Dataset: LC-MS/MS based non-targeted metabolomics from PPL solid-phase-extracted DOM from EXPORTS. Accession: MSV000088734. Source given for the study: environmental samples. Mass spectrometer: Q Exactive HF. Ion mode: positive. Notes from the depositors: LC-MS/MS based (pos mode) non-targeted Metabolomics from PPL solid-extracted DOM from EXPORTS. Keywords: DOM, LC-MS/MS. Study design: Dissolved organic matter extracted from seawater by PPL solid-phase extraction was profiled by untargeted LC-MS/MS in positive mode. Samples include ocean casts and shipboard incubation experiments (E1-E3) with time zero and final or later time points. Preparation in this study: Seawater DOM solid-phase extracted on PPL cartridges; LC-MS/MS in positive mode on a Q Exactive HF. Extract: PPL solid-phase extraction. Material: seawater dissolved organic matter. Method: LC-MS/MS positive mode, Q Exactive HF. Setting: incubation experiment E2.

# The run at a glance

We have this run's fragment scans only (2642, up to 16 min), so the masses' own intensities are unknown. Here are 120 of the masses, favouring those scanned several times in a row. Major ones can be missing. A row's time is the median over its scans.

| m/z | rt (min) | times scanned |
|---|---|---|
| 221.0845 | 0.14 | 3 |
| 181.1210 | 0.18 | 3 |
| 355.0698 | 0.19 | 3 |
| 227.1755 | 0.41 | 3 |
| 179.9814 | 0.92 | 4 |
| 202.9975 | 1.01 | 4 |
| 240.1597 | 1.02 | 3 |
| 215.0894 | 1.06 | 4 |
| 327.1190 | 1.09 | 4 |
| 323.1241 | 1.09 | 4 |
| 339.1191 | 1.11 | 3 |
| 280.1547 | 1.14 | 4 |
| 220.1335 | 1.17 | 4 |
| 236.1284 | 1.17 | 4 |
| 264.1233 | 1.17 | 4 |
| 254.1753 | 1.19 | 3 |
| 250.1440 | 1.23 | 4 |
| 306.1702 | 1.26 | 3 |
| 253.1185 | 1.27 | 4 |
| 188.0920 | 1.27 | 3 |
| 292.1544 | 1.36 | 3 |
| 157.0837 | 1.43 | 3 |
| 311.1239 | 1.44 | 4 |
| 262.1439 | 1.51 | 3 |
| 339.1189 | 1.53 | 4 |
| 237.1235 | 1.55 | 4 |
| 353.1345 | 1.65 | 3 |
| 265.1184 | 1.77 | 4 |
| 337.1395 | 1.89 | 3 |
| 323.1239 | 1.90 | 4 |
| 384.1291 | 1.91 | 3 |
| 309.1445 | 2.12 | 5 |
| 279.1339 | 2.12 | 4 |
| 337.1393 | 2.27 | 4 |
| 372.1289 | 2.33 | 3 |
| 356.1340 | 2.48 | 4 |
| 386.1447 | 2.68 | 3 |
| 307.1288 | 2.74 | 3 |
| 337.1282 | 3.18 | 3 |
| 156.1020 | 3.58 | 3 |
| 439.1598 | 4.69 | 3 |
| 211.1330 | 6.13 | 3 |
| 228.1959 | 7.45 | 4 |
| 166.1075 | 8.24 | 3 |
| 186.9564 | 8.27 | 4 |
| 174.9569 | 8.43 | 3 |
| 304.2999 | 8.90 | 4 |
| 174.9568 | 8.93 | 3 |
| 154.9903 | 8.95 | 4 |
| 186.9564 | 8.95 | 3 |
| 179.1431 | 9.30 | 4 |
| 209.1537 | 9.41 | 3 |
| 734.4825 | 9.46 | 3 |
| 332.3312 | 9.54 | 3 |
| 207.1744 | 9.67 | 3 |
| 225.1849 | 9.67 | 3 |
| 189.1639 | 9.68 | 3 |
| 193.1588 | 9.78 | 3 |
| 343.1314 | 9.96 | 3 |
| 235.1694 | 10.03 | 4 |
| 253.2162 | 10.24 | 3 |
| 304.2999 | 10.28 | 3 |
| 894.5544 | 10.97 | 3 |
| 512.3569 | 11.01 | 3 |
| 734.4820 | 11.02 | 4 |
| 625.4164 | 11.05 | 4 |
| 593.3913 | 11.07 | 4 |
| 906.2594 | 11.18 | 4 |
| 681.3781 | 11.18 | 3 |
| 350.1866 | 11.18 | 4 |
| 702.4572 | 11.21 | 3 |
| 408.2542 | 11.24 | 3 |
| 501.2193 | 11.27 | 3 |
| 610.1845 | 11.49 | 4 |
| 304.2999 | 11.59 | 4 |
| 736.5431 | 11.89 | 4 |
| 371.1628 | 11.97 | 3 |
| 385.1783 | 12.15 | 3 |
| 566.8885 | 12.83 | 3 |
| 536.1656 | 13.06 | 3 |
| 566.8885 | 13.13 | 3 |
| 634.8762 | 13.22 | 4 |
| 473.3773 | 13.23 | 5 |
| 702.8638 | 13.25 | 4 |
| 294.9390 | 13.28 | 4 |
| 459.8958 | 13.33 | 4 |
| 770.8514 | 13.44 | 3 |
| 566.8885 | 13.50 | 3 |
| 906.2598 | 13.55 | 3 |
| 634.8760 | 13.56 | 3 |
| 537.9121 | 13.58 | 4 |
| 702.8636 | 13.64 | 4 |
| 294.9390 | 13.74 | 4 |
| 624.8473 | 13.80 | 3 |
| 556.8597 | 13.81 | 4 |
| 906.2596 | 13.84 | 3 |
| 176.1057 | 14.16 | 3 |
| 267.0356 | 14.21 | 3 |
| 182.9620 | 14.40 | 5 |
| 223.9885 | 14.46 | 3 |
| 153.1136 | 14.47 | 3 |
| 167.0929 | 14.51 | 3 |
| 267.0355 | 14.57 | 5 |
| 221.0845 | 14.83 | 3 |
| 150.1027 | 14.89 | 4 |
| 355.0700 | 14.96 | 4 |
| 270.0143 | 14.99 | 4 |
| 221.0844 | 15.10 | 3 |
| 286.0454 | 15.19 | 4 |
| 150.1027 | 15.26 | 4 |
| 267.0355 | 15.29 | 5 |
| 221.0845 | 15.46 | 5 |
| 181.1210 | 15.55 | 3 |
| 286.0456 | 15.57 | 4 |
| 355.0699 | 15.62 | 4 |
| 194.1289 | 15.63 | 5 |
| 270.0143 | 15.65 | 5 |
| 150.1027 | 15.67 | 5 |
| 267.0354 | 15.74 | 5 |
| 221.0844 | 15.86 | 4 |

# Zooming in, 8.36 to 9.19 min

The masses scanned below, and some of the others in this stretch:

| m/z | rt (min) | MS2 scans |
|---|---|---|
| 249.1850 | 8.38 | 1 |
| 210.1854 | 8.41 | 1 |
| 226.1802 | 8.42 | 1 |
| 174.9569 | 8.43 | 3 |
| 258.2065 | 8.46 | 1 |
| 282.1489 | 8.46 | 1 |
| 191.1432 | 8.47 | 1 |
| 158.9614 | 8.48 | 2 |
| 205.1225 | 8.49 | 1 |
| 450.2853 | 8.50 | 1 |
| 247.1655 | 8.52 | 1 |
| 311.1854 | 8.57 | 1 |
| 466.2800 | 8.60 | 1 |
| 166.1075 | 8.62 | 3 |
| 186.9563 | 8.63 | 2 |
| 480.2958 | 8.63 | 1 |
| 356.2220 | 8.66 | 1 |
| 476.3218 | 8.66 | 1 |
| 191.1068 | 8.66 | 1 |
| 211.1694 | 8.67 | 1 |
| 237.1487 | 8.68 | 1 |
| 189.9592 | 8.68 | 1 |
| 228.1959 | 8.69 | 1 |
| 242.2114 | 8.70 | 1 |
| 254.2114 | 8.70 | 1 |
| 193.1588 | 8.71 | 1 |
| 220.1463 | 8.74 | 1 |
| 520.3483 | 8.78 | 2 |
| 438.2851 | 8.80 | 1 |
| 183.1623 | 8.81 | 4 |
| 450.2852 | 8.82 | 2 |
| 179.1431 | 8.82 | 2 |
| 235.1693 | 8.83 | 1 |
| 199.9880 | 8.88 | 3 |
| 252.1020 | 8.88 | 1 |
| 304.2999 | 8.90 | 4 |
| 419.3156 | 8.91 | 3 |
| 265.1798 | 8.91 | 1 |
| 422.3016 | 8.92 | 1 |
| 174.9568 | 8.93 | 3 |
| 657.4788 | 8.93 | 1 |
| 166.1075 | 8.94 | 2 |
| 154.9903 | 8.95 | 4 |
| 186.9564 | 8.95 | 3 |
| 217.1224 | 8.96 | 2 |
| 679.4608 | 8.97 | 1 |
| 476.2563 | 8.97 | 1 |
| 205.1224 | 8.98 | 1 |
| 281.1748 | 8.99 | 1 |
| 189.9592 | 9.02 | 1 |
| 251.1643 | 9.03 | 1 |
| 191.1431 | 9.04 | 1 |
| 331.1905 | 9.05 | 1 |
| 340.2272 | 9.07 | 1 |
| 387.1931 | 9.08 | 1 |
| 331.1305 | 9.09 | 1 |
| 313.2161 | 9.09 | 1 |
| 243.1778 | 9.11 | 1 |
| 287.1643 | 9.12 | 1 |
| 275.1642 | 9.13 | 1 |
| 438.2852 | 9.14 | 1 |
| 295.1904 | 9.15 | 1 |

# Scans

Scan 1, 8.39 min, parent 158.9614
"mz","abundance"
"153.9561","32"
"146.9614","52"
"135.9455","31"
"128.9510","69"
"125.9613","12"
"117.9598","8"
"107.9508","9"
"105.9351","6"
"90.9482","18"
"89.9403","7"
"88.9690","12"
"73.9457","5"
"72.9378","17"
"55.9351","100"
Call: Likely salt cluster ion. Confidence 0.80.

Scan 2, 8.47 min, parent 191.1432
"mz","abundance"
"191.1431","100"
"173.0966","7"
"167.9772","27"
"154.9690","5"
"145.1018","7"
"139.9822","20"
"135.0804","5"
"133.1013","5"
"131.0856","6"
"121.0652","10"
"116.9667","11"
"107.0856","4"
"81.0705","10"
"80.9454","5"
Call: The ion is C13H19O+.

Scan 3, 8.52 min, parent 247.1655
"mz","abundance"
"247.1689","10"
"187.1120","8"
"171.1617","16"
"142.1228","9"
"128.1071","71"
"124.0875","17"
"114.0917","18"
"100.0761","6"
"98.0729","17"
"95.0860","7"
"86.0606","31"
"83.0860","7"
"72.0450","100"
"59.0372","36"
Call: C11H23N2O4+; most likely C11H22N2O4 as [M+H]+. No structure assigned. Confidence 0.98.
Chance of each structure for C11H22N2O4 [M+H]+: NC(=O)CCCCCCCCCCO[N+](=O)[O-] (in silico) (0.10); something else (0.90)
Peak formulas, by exact mass: 247.1689 C11H23N2O4+ (precursor); 142.1228 C8H16NO+ (C3H7NO3 lost); 128.1071 C7H14NO+ (C4H9NO3 lost); 114.0917 C6H12NO+ (C5H11NO3 lost); 100.0761 C5H10NO+ (C6H13NO3 lost); 95.0860 C7H11+ (C4H12N2O4 lost); 86.0606 C4H8NO+ (C7H15NO3 lost); 83.0860 C6H11+ (C5H12N2O4 lost); 72.0450 C3H6NO+ (C8H17NO3 lost)

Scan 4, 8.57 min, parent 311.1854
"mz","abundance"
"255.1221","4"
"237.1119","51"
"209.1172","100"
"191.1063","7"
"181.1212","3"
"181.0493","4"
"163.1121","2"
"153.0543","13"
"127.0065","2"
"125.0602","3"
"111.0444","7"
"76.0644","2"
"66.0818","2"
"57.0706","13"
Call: C17H27O5+; most likely C17H26O5 as [M+H]+. No structure assigned. Confidence 0.82.
Peak formulas, by exact mass: 209.1172 C12H17O3+ (C5H10O2 lost); 181.0493 C9H9O4+ (C8H18O lost); 153.0543 C8H9O3+ (C9H18O2 lost); 111.0444 C6H7O2+; 57.0706 C4H9+

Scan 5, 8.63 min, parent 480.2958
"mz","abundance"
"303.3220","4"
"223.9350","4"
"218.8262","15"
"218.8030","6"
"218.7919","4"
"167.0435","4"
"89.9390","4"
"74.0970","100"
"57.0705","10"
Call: Fragments with one fitting formula: 74.0970 C4H12N+, 57.0705 C4H9+. Candidate ion formulas, none certain: C26H42NO7+ 0.31.

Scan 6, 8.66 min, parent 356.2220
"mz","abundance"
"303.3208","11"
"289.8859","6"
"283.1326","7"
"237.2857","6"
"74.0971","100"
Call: The ion is C22H30NO3+. Confidence 0.91.
Peak formulas, by exact mass: 74.0971 C4H12N+

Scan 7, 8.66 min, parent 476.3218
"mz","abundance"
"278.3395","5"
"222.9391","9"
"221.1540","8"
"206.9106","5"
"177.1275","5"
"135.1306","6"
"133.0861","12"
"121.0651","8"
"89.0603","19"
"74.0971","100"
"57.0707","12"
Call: Candidate ion formulas, none certain: C24H46NO8+ 0.70. If C24H46NO8+: assigned ions: 221.1540 C14H21O2+, 177.1275 C12H17O+, 133.0861 C6H13O3+, 121.0651 C8H9O+, 89.0603 C4H9O2+, 57.0707 C4H9+.

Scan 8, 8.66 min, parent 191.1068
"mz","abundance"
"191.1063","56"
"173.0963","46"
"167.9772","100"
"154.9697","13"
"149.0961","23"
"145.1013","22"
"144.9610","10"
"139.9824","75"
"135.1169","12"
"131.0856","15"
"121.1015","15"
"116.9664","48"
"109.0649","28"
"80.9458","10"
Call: The ion is C12H15O2+.

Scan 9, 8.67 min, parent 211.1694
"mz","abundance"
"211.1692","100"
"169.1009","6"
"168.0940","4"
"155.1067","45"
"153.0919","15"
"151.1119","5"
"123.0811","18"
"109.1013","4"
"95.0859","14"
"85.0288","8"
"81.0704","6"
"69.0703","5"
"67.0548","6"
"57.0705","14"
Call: C13H23O2+; most likely C13H22O2 as [M+H]+. No structure assigned. Confidence 0.73.
Peak formulas, by exact mass: 211.1692 C13H23O2+ (precursor); 155.1067 C9H15O2+ (C4H8 lost); 153.0919 C9H13O2+ (C4H10 lost); 151.1119 C10H15O+ (C3H8O lost); 123.0811 C8H11O+ (C5H12O lost); 109.1013 C8H13+ (C5H10O2 lost); 95.0859 C7H11+ (C6H12O2 lost); 85.0288 C4H5O2+ (C9H18 lost); 81.0704 C6H9+ (C7H14O2 lost); 69.0703 C5H9+ (C8H14O2 lost); 67.0548 C5H7+ (C8H16O2 lost); 57.0705 C4H9+ (C9H14O2 lost)

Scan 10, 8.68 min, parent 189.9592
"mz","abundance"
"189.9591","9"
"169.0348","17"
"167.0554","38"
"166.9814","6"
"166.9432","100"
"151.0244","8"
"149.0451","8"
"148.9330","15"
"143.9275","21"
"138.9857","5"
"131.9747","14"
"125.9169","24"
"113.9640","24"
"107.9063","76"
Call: Likely inorganic or metal-containing ion. Confidence 0.80.

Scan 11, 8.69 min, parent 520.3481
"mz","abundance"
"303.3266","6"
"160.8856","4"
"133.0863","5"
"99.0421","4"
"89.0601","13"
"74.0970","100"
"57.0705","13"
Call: Best ion formula, uncertain: C26H50NO9+. Confidence 0.81.
Peak formulas, by exact mass: 133.0863 C6H13O3+; 89.0601 C4H9O2+; 57.0705 C4H9+

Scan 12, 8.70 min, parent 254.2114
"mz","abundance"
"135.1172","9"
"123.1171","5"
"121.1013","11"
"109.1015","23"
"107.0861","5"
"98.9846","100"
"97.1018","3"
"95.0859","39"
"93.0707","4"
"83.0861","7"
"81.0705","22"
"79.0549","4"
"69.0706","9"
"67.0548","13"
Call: The ion is C15H28NO2+. Confidence 0.96.
Peak formulas, by exact mass: 135.1172 C10H15+ (C5H13NO2 lost); 123.1171 C9H15+ (C6H13NO2 lost); 121.1013 C9H13+ (C6H15NO2 lost); 109.1015 C8H13+ (C7H15NO2 lost); 107.0861 C8H11+ (C7H17NO2 lost); 95.0859 C7H11+ (C8H17NO2 lost); 93.0707 C7H9+ (C8H19NO2 lost); 83.0861 C6H11+ (C9H17NO2 lost); 81.0705 C6H9+ (C9H19NO2 lost); 79.0549 C6H7+ (C9H21NO2 lost); 69.0706 C5H9+ (C10H19NO2 lost); 67.0548 C5H7+ (C10H21NO2 lost)

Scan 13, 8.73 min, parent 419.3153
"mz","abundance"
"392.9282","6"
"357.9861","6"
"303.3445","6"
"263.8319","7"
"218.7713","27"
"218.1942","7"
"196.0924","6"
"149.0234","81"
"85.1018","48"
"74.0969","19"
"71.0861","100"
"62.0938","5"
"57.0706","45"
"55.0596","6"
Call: C26H43O4+; most likely C26H42O4 as [M+H]+. No structure assigned. Confidence 0.95. Class: Benzene and substituted derivatives.
Peak formulas, by exact mass: 149.0234 C8H5O3+; 85.1018 C6H13+; 71.0861 C5H11+; 57.0706 C4H9+

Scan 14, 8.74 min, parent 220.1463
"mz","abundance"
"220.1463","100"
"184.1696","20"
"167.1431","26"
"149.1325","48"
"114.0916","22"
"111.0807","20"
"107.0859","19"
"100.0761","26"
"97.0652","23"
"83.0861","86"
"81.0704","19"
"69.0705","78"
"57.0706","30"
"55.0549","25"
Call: Tentatively 11-chloroundecanamide, NC(=O)CCCCCCCCCCCl or a related isomer (C11H22ClNO, [M+H]+). A better scan would help confirm this. Confidence 0.51.
Peak formulas, by exact mass: 220.1463 C11H23ClNO+ (precursor); 184.1696 C11H22NO+ (HCl lost); 114.0916 C6H12NO+ (C5H11Cl lost); 111.0807 C7H11O+; 107.0859 C8H11+; 100.0761 C5H10NO+ (C6H13Cl lost); 97.0652 C6H9O+; 83.0861 C6H11+ (C5H12ClNO lost); 81.0704 C6H9+; 69.0705 C5H9+ (C6H14ClNO lost); 57.0706 C4H9+ (C7H14ClNO lost); 55.0549 C4H7+ (C7H16ClNO lost)

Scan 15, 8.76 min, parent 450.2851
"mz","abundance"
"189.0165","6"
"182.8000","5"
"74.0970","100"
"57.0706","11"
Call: Best ion formula, uncertain: C25H40NO6+. Confidence 0.51.
Peak formulas, by exact mass: 74.0970 C4H12N+; 57.0706 C4H9+

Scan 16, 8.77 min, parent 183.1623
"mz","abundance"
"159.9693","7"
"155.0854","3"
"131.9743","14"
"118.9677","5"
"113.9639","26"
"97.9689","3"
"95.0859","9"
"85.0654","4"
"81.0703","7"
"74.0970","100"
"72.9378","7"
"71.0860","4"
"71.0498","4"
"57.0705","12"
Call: Fragments with one fitting formula: 74.0970 C4H12N+.

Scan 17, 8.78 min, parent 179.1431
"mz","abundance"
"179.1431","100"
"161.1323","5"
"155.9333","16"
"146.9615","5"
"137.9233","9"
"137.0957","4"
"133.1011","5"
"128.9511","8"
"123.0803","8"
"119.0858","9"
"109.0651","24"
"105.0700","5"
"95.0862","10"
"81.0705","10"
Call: C12H19O+; most likely C12H18O as [M+H]+. No structure assigned. Confidence 0.83.
Peak formulas, by exact mass: 179.1431 C12H19O+ (precursor); 161.1323 C12H17+ (H2O lost); 137.0957 C9H13O+ (C3H6 lost); 133.1011 C10H13+ (C2H6O lost); 123.0803 C8H11O+ (C4H8 lost); 119.0858 C9H11+ (C3H8O lost); 109.0651 C7H9O+ (C5H10 lost); 105.0700 C8H9+ (C4H10O lost); 95.0862 C7H11+ (C5H8O lost); 81.0705 C6H9+ (C6H10O lost)

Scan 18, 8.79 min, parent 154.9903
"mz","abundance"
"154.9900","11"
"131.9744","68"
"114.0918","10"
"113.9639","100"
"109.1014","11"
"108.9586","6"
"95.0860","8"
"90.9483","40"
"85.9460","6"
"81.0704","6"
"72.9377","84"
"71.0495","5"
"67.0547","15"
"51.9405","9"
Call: Likely inorganic or metal-containing ion. Confidence 0.80.

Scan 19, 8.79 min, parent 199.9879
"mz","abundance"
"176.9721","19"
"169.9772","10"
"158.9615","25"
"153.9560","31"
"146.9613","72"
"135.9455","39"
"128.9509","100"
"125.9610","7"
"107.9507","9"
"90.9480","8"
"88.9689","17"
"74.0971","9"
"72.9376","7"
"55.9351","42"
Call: Likely inorganic or metal-containing ion. Confidence 0.80.

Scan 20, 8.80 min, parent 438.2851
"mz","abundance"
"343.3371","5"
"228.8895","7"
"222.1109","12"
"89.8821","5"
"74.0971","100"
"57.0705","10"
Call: Best ion formula, uncertain: C24H40NO6+. A better scan would help confirm this. Confidence 0.77.
Peak formulas, by exact mass: 74.0971 C4H12N+; 57.0705 C4H9+

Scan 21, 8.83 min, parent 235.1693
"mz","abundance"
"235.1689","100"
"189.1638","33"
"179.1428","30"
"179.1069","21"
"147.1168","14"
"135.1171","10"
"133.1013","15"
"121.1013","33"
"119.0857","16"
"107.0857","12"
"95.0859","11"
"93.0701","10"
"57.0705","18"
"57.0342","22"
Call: C15H23O2+; most likely C15H22O2 as [M+H]+. No structure assigned. Confidence 0.86.
Peak formulas, by exact mass: 235.1689 C15H23O2+ (precursor); 189.1638 C14H21+ (CH2O2 lost); 179.1428 C12H19O+ (C3H4O lost); 179.1069 C11H15O2+ (C4H8 lost); 147.1168 C11H15+ (C4H8O2 lost); 135.1171 C10H15+ (C5H8O2 lost); 133.1013 C10H13+ (C5H10O2 lost); 121.1013 C9H13+ (C6H10O2 lost); 119.0857 C9H11+ (C6H12O2 lost); 107.0857 C8H11+ (C7H12O2 lost); 95.0859 C7H11+ (C8H12O2 lost); 93.0701 C7H9+ (C8H14O2 lost); 57.0705 C4H9+ (C11H14O2 lost); 57.0342 C3H5O+ (C12H18O lost)

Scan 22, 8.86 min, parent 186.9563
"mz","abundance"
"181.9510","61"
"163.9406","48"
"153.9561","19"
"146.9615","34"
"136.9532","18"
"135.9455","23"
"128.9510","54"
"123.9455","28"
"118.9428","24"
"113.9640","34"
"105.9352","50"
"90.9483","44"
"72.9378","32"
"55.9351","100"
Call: Likely inorganic or metal-containing ion. Confidence 0.80.

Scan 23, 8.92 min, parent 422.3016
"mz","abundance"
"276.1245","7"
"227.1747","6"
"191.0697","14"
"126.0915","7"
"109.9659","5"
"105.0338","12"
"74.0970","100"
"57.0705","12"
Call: Candidate ion formulas, none certain: C23H40N3O4+ 0.83. The first would be C23H39N3O4 as [M+H]+. If C23H40N3O4+: assigned ions: 126.0915 C7H12NO+, 105.0338 C7H5O+, 74.0970 C4H12N+, 57.0705 C4H9+.

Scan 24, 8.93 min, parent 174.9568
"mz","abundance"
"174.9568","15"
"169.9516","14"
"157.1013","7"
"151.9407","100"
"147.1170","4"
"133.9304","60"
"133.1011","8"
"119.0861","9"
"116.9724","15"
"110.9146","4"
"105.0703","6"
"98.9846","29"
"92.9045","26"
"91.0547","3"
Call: Likely inorganic or metal-containing ion. Confidence 0.80.

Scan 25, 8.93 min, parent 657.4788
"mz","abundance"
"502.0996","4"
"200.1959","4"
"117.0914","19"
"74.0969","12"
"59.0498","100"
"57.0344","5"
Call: Best structure, with high confidence: PPG (11), CC(O)COC(C)COC(C)COC(C)COC(C)COC(C)COC(C)COC(C)COC(C)COC(C)COC(C)CO (C33H68O12, [M+H]+). Confidence 0.96. Class: Organooxygen compounds.
Chance of each structure for C33H68O12 [M+H]+: PPG (11), CC(O)COC(C)COC(C)COC(C)COC(C)COC(C)COC(C)COC(C)COC(C)COC(C)COC(C)CO (0.96); something else (0.04)
Peak formulas, by exact mass: 117.0914 C6H13O2+; 59.0498 C3H7O+; 57.0344 C3H5O+

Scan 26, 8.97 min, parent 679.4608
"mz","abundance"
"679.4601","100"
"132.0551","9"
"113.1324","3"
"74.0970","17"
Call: Elutes with scan 25, and together they fit one molecule, C33H68O12, as [M+H]+ there and [M+Na]+ here. So this ion is probably C33H68NaO12+.

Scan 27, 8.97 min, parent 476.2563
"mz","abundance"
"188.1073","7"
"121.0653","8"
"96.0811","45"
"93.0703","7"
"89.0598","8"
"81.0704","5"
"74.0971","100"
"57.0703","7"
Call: Fragments with one fitting formula: 121.0653 C8H9O+, 96.0811 C6H10N+, 93.0703 C7H9+, 89.0598 C4H9O2+, 81.0704 C6H9+, 74.0971 C4H12N+, 57.0703 C4H9+. Candidate ion formulas, none certain: C26H39NO5P+ 0.44.

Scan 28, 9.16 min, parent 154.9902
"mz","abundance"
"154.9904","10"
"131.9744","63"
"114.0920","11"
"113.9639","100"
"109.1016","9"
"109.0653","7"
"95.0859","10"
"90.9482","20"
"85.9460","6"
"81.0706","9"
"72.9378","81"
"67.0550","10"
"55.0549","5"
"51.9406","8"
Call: Likely inorganic or metal-containing ion. Confidence 0.80.

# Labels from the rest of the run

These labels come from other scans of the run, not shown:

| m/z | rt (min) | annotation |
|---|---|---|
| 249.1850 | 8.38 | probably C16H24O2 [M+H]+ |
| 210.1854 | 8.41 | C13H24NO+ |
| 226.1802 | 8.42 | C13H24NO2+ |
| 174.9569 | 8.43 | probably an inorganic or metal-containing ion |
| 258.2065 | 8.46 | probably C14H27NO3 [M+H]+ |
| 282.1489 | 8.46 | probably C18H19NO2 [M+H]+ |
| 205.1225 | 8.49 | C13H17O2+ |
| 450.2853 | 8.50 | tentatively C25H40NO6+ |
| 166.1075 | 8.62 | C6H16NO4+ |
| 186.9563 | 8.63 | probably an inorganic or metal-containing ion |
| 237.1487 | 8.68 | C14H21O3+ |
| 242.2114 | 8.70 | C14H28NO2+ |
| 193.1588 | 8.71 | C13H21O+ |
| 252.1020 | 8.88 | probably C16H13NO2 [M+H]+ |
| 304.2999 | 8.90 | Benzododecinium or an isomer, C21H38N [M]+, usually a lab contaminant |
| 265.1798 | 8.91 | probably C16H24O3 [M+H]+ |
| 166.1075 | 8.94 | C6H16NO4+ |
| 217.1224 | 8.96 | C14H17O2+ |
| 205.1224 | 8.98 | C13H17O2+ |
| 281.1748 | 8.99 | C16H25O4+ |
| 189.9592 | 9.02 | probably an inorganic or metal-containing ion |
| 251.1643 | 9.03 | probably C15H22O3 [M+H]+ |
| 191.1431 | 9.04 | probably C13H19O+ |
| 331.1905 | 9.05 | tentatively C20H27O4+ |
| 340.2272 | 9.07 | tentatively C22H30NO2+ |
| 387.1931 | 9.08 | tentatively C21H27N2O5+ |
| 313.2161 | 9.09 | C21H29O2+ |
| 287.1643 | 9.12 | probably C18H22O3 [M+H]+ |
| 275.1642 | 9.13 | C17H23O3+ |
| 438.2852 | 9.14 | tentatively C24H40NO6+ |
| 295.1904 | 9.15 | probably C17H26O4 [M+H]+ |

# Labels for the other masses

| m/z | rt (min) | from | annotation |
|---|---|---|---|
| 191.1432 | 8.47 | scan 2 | probably C13H19O+ |
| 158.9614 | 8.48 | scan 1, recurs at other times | probably a salt cluster ion (perhaps background, or a peak's tail) |
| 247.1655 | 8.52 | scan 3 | probably C11H22N2O4 [M+H]+ |
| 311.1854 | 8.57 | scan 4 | probably C17H26O5 [M+H]+ |
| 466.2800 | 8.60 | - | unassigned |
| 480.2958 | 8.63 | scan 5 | unassigned |
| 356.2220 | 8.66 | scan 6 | C22H30NO3+ |
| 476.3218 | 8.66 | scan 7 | unassigned |
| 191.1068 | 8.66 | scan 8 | probably C12H15O2+ |
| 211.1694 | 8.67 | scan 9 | probably C13H22O2 [M+H]+ |
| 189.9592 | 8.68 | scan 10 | probably an inorganic or metal-containing ion |
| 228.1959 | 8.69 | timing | probably [M+NH4]+ of the molecule that gives 211.1694 (C13H22O2) |
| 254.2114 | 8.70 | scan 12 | C15H28NO2+ |
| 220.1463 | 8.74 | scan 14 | tentatively 11-chloroundecanamide or an isomer, C11H22ClNO [M+H]+, usually a lab contaminant |
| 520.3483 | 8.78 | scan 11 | tentatively C26H50NO9+ |
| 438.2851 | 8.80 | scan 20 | tentatively C24H40NO6+ |
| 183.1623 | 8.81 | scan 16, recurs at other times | unassigned (perhaps background, or a peak's tail) |
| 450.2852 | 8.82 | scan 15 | tentatively C25H40NO6+ |
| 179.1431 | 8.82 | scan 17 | probably C12H18O [M+H]+ |
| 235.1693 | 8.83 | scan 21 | probably C15H22O2 [M+H]+ |
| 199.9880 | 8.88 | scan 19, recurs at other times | probably an inorganic or metal-containing ion (perhaps background, or a peak's tail) |
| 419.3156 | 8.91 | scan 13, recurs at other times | probably C26H42O4 [M+H]+ (perhaps background, or a peak's tail) |
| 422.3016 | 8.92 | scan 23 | unassigned |
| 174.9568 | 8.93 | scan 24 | probably an inorganic or metal-containing ion |
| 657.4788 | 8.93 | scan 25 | PPG (11), C33H68O12 [M+H]+, usually a lab contaminant |
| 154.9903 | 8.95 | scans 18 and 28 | probably an inorganic or metal-containing ion |
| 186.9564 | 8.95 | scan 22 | probably an inorganic or metal-containing ion |
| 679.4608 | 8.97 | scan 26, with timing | probably [M+Na]+ of the molecule that gives 657.4788 (PPG (11)), usually a lab contaminant |
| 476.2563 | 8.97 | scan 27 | unassigned |
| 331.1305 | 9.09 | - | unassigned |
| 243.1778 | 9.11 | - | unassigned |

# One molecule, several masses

- At 8.67 min, 2 masses probably come from one molecule, C13H22O2: 211.1694 [M+H]+ and 228.1959 [M+NH4]+.
- At 8.93 min, 2 masses probably come from one molecule, PPG (11) (C33H68O12), usually a lab contaminant: 657.4788 [M+H]+ and 679.4608 [M+Na]+.